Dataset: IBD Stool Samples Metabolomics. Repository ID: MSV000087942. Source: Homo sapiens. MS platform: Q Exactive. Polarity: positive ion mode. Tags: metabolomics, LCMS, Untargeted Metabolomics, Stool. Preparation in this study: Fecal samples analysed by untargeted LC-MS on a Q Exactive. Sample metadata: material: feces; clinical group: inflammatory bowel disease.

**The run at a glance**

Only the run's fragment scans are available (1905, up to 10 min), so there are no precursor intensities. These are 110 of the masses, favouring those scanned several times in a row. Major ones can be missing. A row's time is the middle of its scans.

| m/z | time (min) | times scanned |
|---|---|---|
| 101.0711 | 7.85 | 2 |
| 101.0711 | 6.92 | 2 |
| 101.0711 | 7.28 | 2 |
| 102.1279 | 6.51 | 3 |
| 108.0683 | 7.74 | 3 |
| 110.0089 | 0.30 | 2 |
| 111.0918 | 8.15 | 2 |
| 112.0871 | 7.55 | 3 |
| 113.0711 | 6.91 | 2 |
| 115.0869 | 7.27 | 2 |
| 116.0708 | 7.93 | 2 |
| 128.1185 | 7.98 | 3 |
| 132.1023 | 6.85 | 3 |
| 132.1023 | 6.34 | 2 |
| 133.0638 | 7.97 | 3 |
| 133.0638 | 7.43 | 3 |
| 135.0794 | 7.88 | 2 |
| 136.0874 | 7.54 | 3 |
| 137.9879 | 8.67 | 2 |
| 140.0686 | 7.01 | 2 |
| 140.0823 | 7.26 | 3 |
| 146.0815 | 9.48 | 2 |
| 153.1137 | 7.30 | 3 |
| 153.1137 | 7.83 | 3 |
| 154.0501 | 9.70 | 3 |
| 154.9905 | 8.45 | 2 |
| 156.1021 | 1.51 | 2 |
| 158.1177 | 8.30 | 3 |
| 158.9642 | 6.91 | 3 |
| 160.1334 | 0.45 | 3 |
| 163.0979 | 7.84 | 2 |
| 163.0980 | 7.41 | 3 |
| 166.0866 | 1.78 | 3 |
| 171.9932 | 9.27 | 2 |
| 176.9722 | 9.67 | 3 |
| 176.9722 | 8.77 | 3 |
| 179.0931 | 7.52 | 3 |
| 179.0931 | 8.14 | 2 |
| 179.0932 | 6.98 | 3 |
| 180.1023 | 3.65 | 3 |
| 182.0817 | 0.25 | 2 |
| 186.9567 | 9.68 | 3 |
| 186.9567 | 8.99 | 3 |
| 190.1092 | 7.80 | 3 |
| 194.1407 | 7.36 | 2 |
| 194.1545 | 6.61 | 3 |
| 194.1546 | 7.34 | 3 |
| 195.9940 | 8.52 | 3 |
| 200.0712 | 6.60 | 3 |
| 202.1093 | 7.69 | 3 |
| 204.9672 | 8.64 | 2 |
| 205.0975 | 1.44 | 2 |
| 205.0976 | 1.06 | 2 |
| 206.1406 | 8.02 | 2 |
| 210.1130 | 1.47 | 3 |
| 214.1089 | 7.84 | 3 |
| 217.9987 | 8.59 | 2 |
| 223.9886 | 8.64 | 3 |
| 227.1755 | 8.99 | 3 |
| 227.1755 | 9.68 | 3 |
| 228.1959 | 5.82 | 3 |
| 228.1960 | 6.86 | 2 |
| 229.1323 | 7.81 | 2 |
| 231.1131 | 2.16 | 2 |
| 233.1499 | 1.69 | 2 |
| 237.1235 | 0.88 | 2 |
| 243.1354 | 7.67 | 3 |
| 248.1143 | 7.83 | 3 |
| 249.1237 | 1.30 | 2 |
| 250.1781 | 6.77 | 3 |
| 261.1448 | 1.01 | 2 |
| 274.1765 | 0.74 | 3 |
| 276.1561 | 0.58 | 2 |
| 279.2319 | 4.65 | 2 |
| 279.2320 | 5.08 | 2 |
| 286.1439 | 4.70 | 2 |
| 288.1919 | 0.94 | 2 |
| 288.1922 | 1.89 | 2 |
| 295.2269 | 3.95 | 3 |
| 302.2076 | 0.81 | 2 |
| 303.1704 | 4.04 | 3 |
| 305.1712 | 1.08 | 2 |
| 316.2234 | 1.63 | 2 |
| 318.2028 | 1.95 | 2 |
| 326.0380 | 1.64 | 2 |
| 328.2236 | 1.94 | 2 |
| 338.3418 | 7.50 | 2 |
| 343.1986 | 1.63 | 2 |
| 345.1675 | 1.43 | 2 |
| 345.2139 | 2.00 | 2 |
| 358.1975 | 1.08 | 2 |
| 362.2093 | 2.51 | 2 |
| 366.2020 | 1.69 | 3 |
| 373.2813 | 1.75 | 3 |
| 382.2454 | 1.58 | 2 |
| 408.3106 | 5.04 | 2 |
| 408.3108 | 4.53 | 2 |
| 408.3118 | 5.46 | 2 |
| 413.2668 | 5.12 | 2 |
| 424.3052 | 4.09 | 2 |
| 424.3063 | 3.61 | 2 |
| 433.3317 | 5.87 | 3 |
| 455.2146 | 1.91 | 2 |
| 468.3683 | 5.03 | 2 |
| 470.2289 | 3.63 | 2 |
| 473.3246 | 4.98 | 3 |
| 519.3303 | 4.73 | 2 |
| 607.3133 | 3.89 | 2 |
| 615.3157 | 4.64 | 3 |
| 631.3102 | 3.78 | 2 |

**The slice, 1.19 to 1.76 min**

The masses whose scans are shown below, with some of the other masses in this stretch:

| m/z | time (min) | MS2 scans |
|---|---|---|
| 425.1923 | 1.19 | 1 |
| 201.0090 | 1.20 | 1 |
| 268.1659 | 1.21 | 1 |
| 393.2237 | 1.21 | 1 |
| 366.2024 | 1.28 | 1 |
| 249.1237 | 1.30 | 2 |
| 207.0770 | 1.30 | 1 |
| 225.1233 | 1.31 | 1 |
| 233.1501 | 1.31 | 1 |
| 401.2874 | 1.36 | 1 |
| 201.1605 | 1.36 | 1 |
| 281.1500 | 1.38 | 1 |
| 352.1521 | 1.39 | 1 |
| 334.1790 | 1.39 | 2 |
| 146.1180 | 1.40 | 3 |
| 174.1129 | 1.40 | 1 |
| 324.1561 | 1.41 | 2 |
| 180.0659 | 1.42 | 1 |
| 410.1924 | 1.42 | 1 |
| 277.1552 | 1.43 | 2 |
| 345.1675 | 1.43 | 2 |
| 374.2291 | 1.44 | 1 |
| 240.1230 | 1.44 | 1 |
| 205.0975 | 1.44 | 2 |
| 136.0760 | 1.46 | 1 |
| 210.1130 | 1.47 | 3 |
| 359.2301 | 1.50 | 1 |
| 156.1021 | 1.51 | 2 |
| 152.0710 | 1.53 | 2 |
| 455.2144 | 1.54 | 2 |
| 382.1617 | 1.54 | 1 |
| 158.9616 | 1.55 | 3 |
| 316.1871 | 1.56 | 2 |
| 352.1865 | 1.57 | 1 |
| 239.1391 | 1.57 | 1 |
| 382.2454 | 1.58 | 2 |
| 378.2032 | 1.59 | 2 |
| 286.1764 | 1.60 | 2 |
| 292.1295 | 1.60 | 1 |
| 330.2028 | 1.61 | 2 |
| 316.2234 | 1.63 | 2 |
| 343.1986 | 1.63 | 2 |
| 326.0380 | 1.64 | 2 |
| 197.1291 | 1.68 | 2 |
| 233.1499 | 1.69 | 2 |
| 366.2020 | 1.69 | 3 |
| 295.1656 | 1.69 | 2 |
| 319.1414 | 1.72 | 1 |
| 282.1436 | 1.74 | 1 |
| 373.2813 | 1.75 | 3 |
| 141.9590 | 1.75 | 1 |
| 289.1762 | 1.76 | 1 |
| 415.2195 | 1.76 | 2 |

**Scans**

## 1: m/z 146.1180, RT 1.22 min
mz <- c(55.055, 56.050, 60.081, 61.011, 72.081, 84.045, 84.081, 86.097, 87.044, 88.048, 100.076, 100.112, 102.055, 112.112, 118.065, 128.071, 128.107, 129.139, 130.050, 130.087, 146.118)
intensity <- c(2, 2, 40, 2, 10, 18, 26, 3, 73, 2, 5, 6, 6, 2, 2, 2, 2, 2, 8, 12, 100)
Composition C7H16NO2+; not identified further.
Fragment ions: 146.118: precursor | 130.087: C6H12NO2+ | 102.055: C4H8NO2+ | 100.112: C6H14N+ | 100.076: C5H10NO+ | 87.044: C4H7O2+ | 86.097: C5H12N+ | 84.081: C5H10N+ | 84.045: C4H6NO+ | 72.081: C4H10N+ | 60.081: C3H10N+

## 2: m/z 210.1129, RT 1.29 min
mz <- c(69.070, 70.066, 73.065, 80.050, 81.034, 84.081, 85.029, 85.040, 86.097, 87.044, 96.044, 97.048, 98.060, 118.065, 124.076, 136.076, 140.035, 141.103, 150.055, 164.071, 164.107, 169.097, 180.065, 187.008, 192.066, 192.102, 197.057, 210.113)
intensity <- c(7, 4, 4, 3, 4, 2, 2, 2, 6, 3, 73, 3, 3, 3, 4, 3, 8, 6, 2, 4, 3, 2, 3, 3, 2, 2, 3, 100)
Composition C11H16NO3+; not identified further.
Fragment ions: 210.113: precursor | 180.065: C9H10NO3+ | 164.107: C10H14NO+ | 164.071: C9H10NO2+ | 140.035: C6H6NO3+ | 124.076: C7H10NO+ | 98.060: C5H8NO+ | 96.044: C5H6NO+ | 87.044: C4H7O2+ | 86.097: C5H12N+ | 81.034: C5H5O+ | 73.065: C4H9O+ | 70.066: C4H8N+ | 69.070: C5H9+

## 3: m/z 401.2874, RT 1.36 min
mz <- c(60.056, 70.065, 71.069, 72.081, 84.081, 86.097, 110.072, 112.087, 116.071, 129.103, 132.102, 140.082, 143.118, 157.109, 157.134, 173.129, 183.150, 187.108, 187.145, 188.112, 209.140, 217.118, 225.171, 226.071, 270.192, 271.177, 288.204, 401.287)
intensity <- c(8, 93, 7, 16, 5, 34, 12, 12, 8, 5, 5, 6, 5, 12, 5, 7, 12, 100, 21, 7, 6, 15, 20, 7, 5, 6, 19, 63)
C18H37N6O4+; most likely C18H36N6O4 as [M+H]+. No structure assigned. Class: Polypeptides.
Fragment ions: 401.287: precursor | 288.204: C12H26N5O3+ | 271.177: C12H23N4O3+ | 270.192: C12H24N5O2+ | 225.171: C11H21N4O+ | 217.118: C9H17N2O4+ | 209.140: C10H17N4O+ | 187.145: C9H19N2O2+ | 187.108: C8H15N2O3+ | 183.150: C10H19N2O+ | 173.129: C8H17N2O2+ | 157.134: C8H17N2O+ | 157.109: C6H13N4O+ | 143.118: C7H15N2O+ | 140.082: C6H10N3O+ | 132.102: C6H14NO2+ | 129.103: C6H13N2O+ | 116.071: C5H10NO2+ | 112.087: C5H10N3+ | 110.072: C5H8N3+ | 86.097: C5H12N+ | 84.081: C5H10N+ | 72.081: C4H10N+ | 70.065: C4H8N+

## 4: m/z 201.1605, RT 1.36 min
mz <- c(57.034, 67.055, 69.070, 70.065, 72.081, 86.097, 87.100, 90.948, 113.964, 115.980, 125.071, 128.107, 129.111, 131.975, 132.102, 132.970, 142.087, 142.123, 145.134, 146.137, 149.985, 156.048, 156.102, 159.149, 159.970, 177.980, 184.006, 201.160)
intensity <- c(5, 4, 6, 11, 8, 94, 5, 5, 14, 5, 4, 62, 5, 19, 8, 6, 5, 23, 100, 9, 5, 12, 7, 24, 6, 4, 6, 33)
Level 3: C10H20N2O2 | [M+H]+ | CCC(=O)NCCCCCNC(C)=O or isomer.
Fragment ions: 201.160: precursor | 159.149: C8H19N2O+ | 145.134: C7H17N2O+ | 142.123: C8H16NO+ | 128.107: C7H14NO+ | 86.097: C5H12N+ | 72.081: C4H10N+ | 70.065: C4H8N+ | 69.070: C5H9+ | 57.034: C3H5O+

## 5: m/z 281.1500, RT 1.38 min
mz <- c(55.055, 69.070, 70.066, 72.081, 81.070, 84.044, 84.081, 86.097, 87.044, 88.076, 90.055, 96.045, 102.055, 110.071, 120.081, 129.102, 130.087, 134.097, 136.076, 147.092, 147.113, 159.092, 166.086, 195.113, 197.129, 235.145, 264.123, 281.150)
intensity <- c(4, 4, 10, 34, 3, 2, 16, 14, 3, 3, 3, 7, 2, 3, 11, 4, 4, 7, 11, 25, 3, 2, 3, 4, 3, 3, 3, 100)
C14H21N2O4+; most likely C14H20N2O4 as [M+H]+. No structure assigned. Class: Carboxylic acids and derivatives.
Fragment ions: 281.150: precursor | 264.123: C14H18NO4+ | 235.145: C13H19N2O2+ | 197.129: C10H17N2O2+ | 195.113: C10H15N2O2+ | 166.086: C9H12NO2+ | 159.092: C10H11N2+ | 147.113: C6H15N2O2+ | 147.092: C9H11N2+ | 136.076: C8H10NO+ | 134.097: C9H12N+ | 130.087: C6H12NO2+ | 129.102: C6H13N2O+ | 120.081: C8H10N+ | 102.055: C4H8NO2+ | 96.045: C5H6NO+ | 90.055: C3H8NO2+ | 88.076: C4H10NO+ | 87.044: C4H7O2+ | 86.097: C5H12N+ | 84.081: C5H10N+ | 84.044: C4H6NO+ | 81.070: C6H9+ | 72.081: C4H10N+ | 70.066: C4H8N+ | 69.070: C5H9+ | 55.055: C4H7+

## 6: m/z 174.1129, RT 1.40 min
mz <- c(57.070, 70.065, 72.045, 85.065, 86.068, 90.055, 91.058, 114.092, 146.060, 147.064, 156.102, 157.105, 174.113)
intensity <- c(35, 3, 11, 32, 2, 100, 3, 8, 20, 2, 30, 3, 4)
C8H16NO3+; most likely C8H15NO3 as [M+H]+. No structure assigned. Class: Carboxylic acids and derivatives.
Possible structures for C8H15NO3 [M+H]+ (probability): 0.12 isovalerylalanine, CC(C)CC(=O)NC(C)C(=O)O | 0.03 2-(pentanoylamino)propanoic acid, CCCCC(=O)NC(C)C(=O)O (in silico) | 0.85 other
Fragment ions: 174.113: precursor | 156.102: C8H14NO2+ | 114.092: C6H12NO+ | 90.055: C3H8NO2+ | 85.065: C5H9O+ | 72.045: C3H6NO+ | 57.070: C4H9+

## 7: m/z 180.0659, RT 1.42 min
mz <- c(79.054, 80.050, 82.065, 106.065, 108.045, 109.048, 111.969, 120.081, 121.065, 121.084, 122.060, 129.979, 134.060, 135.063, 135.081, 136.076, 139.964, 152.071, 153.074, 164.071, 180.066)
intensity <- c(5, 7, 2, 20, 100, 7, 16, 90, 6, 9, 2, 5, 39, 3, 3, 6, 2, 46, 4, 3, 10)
Composition C9H10NO3+; not identified further.
Fragment ions: 180.066: precursor | 152.071: C8H10NO2+ | 136.076: C8H10NO+ | 134.060: C8H8NO+ | 121.065: C8H9O+ | 108.045: C6H6NO+ | 106.065: C7H8N+ | 80.050: C5H6N+ | 79.054: C6H7+

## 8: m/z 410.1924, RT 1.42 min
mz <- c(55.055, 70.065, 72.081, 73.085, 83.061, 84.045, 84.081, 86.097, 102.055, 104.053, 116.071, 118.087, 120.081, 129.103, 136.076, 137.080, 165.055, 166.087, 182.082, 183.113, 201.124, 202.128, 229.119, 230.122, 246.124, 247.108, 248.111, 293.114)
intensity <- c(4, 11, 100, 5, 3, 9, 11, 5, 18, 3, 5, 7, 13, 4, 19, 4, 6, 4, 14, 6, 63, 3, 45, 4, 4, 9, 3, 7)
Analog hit: Glu-Val-Phe | CC(C)C(NC(=O)C(N)CCC(=O)O)C(=O)NC(Cc1ccccc1)C(=O)O | [M+H]+ | delta +15.9949 | +O. So [M+H]+ of C19H27N3O7. The scaffold is a hypothesis.
Fragment ions: 229.119: C10H17N2O4+ | 201.124: C9H17N2O3+ | 183.113: C9H15N2O2+ | 182.082: C9H12NO3+ | 166.087: C9H12NO2+ | 165.055: C9H9O3+ | 136.076: C8H10NO+ | 129.103: C6H13N2O+ | 120.081: C8H10N+ | 116.071: C5H10NO2+ | 102.055: C4H8NO2+ | 86.097: C5H12N+ | 84.081: C5H10N+ | 84.045: C4H6NO+ | 72.081: C4H10N+ | 70.065: C4H8N+ | 55.055: C4H7+

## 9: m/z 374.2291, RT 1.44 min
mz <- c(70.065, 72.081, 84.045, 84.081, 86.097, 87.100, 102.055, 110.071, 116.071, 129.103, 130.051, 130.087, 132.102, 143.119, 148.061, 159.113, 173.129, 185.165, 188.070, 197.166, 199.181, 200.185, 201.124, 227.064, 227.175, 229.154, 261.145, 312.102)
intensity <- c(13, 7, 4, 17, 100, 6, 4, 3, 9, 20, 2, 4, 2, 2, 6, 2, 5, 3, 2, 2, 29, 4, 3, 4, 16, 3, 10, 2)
[M+H]+ of C17H31N3O6; a weak lead is Ile-Ile-Glu, CCC(C)C(N)C(=O)NC(C(=O)NC(CCC(=O)O)C(=O)O)C(C)CC or something close to it.
Possible structures for C17H31N3O6 [M+H]+ (probability): 0.16 Ile-Ile-Glu, CCC(C)C(N)C(=O)NC(C(=O)NC(CCC(=O)O)C(=O)O)C(C)CC | 0.10 Leu-Leu-Glu, CC(C)CC(N)C(=O)NC(CC(C)C)C(=O)NC(CCC(=O)O)C(=O)O | 0.07 Ile-Leu-Glu, CCC(C)C(N)C(=O)NC(CC(C)C)C(=O)NC(CCC(=O)O)C(=O)O | 0.05 Leu-Ile-Glu, CCC(C)C(NC(=O)C(N)CC(C)C)C(=O)NC(CCC(=O)O)C(=O)O | 0.62 other
Fragment ions: 261.145: C11H21N2O5+ | 227.175: C12H23N2O2+ | 199.181: C11H23N2O+ | 173.129: C8H17N2O2+ | 148.061: C5H10NO4+ | 129.103: C6H13N2O+ | 116.071: C5H10NO2+ | 102.055: C4H8NO2+ | 86.097: C5H12N+ | 84.081: C5H10N+ | 72.081: C4H10N+ | 70.065: C4H8N+

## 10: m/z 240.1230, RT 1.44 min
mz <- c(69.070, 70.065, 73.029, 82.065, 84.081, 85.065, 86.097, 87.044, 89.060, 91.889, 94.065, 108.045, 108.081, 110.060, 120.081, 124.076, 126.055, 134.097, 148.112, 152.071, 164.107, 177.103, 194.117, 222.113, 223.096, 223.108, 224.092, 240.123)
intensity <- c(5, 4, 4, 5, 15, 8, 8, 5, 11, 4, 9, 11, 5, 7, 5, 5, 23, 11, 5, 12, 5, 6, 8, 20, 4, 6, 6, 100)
C12H18NO4+; most likely C12H17NO4 as [M+H]+. No structure assigned.
Possible structures for C12H17NO4 [M+H]+ (probability): 0.08 1-(5-carboxypentyl)pyrraline, O=Cc1ccc(CO)n1CCCCCC(=O)O | 0.06 CCC(C)C(C(=O)O)n1c(C=O)ccc1CO (in silico) | 0.04 CC(C)CC(C(=O)O)n1c(C=O)ccc1CO (in silico) | 0.03 2-[2-formyl-5-(hydroxymethyl)pyrrol-1-yl]hexanoic acid, CCCCC(C(=O)O)n1c(C=O)ccc1CO | 0.79 other
Fragment ions: 240.123: precursor | 224.092: C11H14NO4+ | 223.096: C12H15O4+ | 222.113: C12H16NO3+ | 194.117: C11H16NO2+ | 164.107: C10H14NO+ | 152.071: C8H10NO2+ | 148.112: C10H14N+ | 134.097: C9H12N+ | 126.055: C6H8NO2+ | 124.076: C7H10NO+ | 120.081: C8H10N+ | 110.060: C6H8NO+ | 108.081: C7H10N+ | 108.045: C6H6NO+ | 94.065: C6H8N+ | 89.060: C4H9O2+ | 87.044: C4H7O2+ | 86.097: C5H12N+ | 85.065: C5H9O+ | 84.081: C5H10N+ | 82.065: C5H8N+ | 73.029: C3H5O2+ | 70.065: C4H8N+ | 69.070: C5H9+

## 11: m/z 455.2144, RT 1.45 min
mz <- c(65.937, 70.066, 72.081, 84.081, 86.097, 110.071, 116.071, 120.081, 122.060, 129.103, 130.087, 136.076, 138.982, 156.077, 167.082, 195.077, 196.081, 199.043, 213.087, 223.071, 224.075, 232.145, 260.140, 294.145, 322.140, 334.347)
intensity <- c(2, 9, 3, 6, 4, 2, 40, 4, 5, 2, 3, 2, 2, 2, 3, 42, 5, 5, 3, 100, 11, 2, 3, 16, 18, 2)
Small ions: 116.071 C5H10NO2+, 84.081 C5H10N+, 70.066 C4H8N+. Tentative formulas, best first: C20H31N4O8+, score 0.36. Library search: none.

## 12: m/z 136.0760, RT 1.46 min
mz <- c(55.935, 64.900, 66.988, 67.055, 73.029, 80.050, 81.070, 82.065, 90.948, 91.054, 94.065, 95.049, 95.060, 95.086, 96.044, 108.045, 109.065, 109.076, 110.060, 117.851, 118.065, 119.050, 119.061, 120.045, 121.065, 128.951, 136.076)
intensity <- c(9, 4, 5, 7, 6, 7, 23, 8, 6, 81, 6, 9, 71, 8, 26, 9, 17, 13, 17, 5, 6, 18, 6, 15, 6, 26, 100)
Composition C8H10NO+; not identified further. Possibly formed in the source.
Fragment ions: 136.076: precursor | 120.045: C7H6NO+ | 119.050: C8H7O+ | 118.065: C8H8N+ | 110.060: C6H8NO+ | 109.065: C7H9O+ | 108.045: C6H6NO+ | 96.044: C5H6NO+ | 95.049: C6H7O+ | 94.065: C6H8N+ | 91.054: C7H7+ | 82.065: C5H8N+ | 81.070: C6H9+ | 80.050: C5H6N+ | 67.055: C5H7+

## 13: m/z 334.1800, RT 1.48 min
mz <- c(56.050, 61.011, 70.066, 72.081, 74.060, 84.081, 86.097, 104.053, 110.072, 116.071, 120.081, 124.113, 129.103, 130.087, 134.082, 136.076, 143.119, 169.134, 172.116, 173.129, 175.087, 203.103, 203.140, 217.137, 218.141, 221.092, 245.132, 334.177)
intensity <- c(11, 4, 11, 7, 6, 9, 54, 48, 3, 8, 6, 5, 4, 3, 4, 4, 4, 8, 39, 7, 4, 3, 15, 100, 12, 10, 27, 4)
[M+H]+ of C14H27N3O4S; a weak lead is Met-Leu-Ala, CSCCC(N)C(=O)NC(CC(C)C)C(=O)NC(C)C(=O)O or something close to it.
Possible structures for C14H27N3O4S [M+H]+ (probability): 0.14 Met-Leu-Ala, CSCCC(N)C(=O)NC(CC(C)C)C(=O)NC(C)C(=O)O | 0.09 Met-Ile-Ala, CCC(C)C(NC(=O)C(N)CCSC)C(=O)NC(C)C(=O)O | 0.77 other
Fragment ions: 334.177: precursor | 245.132: C11H21N2O2S+ | 217.137: C10H21N2OS+ | 203.140: C9H19N2O3+ | 175.087: C10H11N2O+ | 173.129: C8H17N2O2+ | 172.116: C9H18NS+ | 169.134: C9H17N2O+ | 134.082: C5H12NO3+ | 124.113: C8H14N+ | 120.081: C8H10N+ | 116.071: C5H10NO2+ | 104.053: C4H10NS+ | 86.097: C5H12N+ | 84.081: C5H10N+ | 74.060: C3H8NO+ | 72.081: C4H10N+ | 70.066: C4H8N+ | 56.050: C3H6N+

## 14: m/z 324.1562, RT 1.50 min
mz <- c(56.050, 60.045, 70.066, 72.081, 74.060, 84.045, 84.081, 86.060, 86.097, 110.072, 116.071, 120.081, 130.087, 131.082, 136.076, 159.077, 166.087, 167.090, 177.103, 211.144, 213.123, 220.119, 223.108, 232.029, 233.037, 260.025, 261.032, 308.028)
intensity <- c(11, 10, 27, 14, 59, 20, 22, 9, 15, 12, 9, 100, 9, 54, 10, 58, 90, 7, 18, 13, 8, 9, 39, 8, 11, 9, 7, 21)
Likely Thr-Gly-Phe, CC(O)C(N)C(=O)NCC(=O)NC(Cc1ccccc1)C(=O)O or a close isomer (C15H21N3O5, [M+H]+). Class: Polypeptides.
Fragment ions: 223.108: C11H15N2O3+ | 220.119: C9H18NO5+ | 213.123: C10H17N2O3+ | 211.144: C11H19N2O2+ | 177.103: C10H13N2O+ | 166.087: C9H12NO2+ | 159.077: C6H11N2O3+ | 136.076: C8H10NO+ | 131.082: C5H11N2O2+ | 130.087: C6H12NO2+ | 120.081: C8H10N+ | 116.071: C5H10NO2+ | 110.072: C5H8N3+ | 86.097: C5H12N+ | 86.060: C4H8NO+ | 84.081: C5H10N+ | 84.045: C4H6NO+ | 74.060: C3H8NO+ | 72.081: C4H10N+ | 70.066: C4H8N+ | 60.045: C2H6NO+ | 56.050: C3H6N+

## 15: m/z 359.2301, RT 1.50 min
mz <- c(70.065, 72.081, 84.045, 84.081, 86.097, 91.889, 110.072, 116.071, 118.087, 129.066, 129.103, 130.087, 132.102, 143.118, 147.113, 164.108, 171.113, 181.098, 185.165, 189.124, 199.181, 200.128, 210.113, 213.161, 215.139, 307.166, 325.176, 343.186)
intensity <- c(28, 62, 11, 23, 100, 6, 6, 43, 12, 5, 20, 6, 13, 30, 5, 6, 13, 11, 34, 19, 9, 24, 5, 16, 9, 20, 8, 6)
C16H31N4O5+; most likely C16H30N4O5 as [M+H]+. No structure assigned. A better scan would help confirm this.
Fragment ions: 215.139: C10H19N2O3+ | 213.161: C11H21N2O2+ | 210.113: C11H16NO3+ | 200.128: C10H18NO3+ | 199.181: C11H23N2O+ | 189.124: C8H17N2O3+ | 185.165: C10H21N2O+ | 181.098: C9H13N2O2+ | 171.113: C8H15N2O2+ | 164.108: C10H14NO+ | 147.113: C6H15N2O2+ | 143.118: C7H15N2O+ | 132.102: C6H14NO2+ | 130.087: C6H12NO2+ | 129.103: C6H13N2O+ | 129.066: C5H9N2O2+ | 118.087: C5H12NO2+ | 116.071: C5H10NO2+ | 110.072: C5H8N3+ | 86.097: C5H12N+ | 84.081: C5H10N+ | 84.045: C4H6NO+ | 72.081: C4H10N+ | 70.065: C4H8N+

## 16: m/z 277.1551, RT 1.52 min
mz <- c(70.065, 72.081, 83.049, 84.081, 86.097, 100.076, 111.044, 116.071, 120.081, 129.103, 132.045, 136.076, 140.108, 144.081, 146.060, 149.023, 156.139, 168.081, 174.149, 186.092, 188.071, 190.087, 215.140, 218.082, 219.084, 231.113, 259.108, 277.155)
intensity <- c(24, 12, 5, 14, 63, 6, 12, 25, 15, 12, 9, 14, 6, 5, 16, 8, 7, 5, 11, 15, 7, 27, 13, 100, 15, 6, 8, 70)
Tentative composition C15H21N2O3+.
Fragment ions: 277.155: precursor | 231.113: C13H15N2O2+ | 218.082: C12H12NO3+ | 190.087: C11H12NO2+ | 188.071: C11H10NO2+ | 186.092: C12H12NO+ | 168.081: C12H10N+ | 156.139: C9H18NO+ | 149.023: C8H5O3+ | 146.060: C9H8NO+ | 144.081: C10H10N+ | 140.108: C8H14NO+ | 136.076: C8H10NO+ | 132.045: C8H6NO+ | 129.103: C6H13N2O+ | 120.081: C8H10N+ | 116.071: C5H10NO2+ | 111.044: C6H7O2+ | 100.076: C5H10NO+ | 86.097: C5H12N+ | 84.081: C5H10N+ | 83.049: C5H7O+ | 72.081: C4H10N+ | 70.065: C4H8N+

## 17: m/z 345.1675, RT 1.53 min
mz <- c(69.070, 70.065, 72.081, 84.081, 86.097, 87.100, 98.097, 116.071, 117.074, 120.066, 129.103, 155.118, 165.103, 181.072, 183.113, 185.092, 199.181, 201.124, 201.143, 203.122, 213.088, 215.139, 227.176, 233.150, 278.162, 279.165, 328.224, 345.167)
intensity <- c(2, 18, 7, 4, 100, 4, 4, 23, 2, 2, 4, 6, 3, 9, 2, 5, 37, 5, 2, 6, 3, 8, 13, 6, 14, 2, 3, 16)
Small ions: 155.118 C8H15N2O+, 116.071 C5H10NO2+, 86.097 C5H12N+, 72.081 C4H10N+, 70.065 C4H8N+. Possible markers: 86.097 (leucine or isoleucine immonium), 70.065 (proline immonium). No formula scored well. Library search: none.

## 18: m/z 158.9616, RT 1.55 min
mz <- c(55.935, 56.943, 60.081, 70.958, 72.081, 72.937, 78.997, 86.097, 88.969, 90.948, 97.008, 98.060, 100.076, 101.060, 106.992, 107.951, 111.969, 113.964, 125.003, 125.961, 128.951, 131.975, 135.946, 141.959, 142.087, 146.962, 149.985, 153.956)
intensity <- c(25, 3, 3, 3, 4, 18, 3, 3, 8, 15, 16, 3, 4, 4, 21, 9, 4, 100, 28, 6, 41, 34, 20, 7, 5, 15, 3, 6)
Reads as salt cluster ion.

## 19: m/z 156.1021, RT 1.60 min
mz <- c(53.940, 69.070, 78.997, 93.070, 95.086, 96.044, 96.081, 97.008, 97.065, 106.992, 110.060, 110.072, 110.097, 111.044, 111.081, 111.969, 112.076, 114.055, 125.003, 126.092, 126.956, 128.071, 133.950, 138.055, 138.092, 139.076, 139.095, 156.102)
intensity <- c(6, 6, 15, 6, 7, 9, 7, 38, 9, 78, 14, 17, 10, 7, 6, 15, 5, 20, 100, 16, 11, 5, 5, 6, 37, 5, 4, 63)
C8H14NO2+; most likely C8H13NO2 as [M+H]+. No structure assigned. Much of the strong signal is not assigned to this ion.

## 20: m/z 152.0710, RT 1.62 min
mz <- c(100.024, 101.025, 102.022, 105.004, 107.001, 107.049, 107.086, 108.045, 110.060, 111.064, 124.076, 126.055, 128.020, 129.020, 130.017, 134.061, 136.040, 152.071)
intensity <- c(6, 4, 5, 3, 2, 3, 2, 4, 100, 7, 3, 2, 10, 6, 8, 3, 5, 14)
Likely Acetaminophen, CC(=O)Nc1ccc(O)cc1 or a close isomer (C8H9NO2, [M+H]+). Class: Phenols.
Possible structures for C8H9NO2 [M+H]+ (probability): 0.46 Acetaminophen, CC(=O)Nc1ccc(O)cc1 | 0.54 other
Fragment ions: 152.071: precursor | 136.040: C7H6NO2+ | 110.060: C6H8NO+ | 108.045: C6H6NO+

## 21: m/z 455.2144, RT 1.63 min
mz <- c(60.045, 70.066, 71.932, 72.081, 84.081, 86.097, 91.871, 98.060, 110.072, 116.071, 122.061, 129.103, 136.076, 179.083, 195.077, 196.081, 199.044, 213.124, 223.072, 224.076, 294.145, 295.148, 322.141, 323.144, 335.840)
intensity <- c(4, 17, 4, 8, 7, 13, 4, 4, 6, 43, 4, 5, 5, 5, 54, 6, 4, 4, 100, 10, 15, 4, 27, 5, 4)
Small ions: 136.076 C8H10NO+, 116.071 C5H10NO2+, 110.072 C5H8N3+, 86.097 C5H12N+, 84.081 C5H10N+, 72.081 C4H10N+, 70.066 C4H8N+. Possible markers: 70.066 (proline immonium). Tentative formulas, best first: C20H31N4O8+, score 0.26. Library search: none.

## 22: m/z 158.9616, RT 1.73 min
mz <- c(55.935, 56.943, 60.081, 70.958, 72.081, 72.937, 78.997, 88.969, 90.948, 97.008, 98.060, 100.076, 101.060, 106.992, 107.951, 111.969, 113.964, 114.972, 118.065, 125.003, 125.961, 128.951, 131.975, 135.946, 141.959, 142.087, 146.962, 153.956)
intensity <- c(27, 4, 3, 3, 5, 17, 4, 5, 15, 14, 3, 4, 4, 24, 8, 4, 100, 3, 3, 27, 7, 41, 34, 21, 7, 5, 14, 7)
Reads as salt cluster ion.

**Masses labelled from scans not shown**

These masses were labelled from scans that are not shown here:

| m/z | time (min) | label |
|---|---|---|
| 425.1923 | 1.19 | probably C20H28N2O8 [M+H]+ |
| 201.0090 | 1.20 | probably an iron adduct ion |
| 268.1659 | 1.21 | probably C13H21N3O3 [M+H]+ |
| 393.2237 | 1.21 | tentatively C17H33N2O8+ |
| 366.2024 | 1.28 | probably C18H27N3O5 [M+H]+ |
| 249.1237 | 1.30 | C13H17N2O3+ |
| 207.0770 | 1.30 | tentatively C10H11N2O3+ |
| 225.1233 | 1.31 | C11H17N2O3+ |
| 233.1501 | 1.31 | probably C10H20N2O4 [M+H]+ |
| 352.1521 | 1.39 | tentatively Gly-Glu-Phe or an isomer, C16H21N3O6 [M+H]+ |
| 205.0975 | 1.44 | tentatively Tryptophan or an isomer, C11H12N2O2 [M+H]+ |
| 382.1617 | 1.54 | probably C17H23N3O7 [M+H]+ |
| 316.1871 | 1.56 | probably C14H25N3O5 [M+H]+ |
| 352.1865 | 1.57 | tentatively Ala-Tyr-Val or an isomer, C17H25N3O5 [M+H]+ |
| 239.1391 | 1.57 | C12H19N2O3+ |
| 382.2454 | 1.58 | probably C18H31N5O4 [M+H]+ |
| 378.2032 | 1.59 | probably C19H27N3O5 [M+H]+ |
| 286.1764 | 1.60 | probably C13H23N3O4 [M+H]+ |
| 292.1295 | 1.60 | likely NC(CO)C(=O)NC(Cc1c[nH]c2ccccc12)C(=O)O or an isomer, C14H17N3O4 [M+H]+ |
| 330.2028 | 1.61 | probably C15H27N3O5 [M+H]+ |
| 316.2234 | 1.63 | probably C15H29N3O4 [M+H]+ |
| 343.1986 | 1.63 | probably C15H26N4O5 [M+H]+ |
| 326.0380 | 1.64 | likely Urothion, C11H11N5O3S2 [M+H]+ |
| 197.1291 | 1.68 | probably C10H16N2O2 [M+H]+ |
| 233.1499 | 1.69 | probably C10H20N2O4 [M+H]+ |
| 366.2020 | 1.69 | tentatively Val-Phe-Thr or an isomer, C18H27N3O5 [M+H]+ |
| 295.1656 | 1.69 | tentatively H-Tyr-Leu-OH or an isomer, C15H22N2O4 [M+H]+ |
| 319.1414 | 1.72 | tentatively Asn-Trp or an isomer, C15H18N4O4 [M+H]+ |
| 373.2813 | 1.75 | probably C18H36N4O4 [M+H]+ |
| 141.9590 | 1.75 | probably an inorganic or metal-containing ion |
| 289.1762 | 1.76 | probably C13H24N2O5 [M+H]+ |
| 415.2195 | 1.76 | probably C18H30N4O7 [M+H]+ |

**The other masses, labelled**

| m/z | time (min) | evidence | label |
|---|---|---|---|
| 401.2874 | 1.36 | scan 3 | probably C18H36N6O4 [M+H]+ |
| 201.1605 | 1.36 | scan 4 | tentatively CCC(=O)NCCCCCNC(C)=O or an isomer, C10H20N2O2 [M+H]+ |
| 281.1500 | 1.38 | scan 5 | probably C14H20N2O4 [M+H]+ |
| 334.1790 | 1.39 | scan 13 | tentatively Met-Leu-Ala or an isomer, C14H27N3O4S [M+H]+ |
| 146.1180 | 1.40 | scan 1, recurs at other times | C7H16NO2+ (perhaps background, or a peak's tail) |
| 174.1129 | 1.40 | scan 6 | probably C8H15NO3 [M+H]+ |
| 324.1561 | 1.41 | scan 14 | likely Thr-Gly-Phe or an isomer, C15H21N3O5 [M+H]+ |
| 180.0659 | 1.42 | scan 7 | C9H10NO3+ |
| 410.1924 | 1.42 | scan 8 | probably C19H27N3O7 [M+H]+ |
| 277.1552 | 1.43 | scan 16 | tentatively C15H21N2O3+ |
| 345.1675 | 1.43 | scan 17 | unknown |
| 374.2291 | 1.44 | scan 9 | tentatively Ile-Ile-Glu or an isomer, C17H31N3O6 [M+H]+ |
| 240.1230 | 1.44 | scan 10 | probably C12H17NO4 [M+H]+ |
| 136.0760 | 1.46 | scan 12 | C8H10NO+ |
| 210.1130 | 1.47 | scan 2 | C11H16NO3+ |
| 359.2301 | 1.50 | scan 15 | probably C16H30N4O5 [M+H]+ |
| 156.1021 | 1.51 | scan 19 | probably C8H13NO2 [M+H]+ (the spectrum may be mixed) |
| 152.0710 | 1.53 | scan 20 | likely Acetaminophen or an isomer, C8H9NO2 [M+H]+ |
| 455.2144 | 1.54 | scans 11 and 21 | unknown |
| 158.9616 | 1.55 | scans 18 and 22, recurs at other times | probably a salt cluster ion (perhaps background, or a peak's tail) |
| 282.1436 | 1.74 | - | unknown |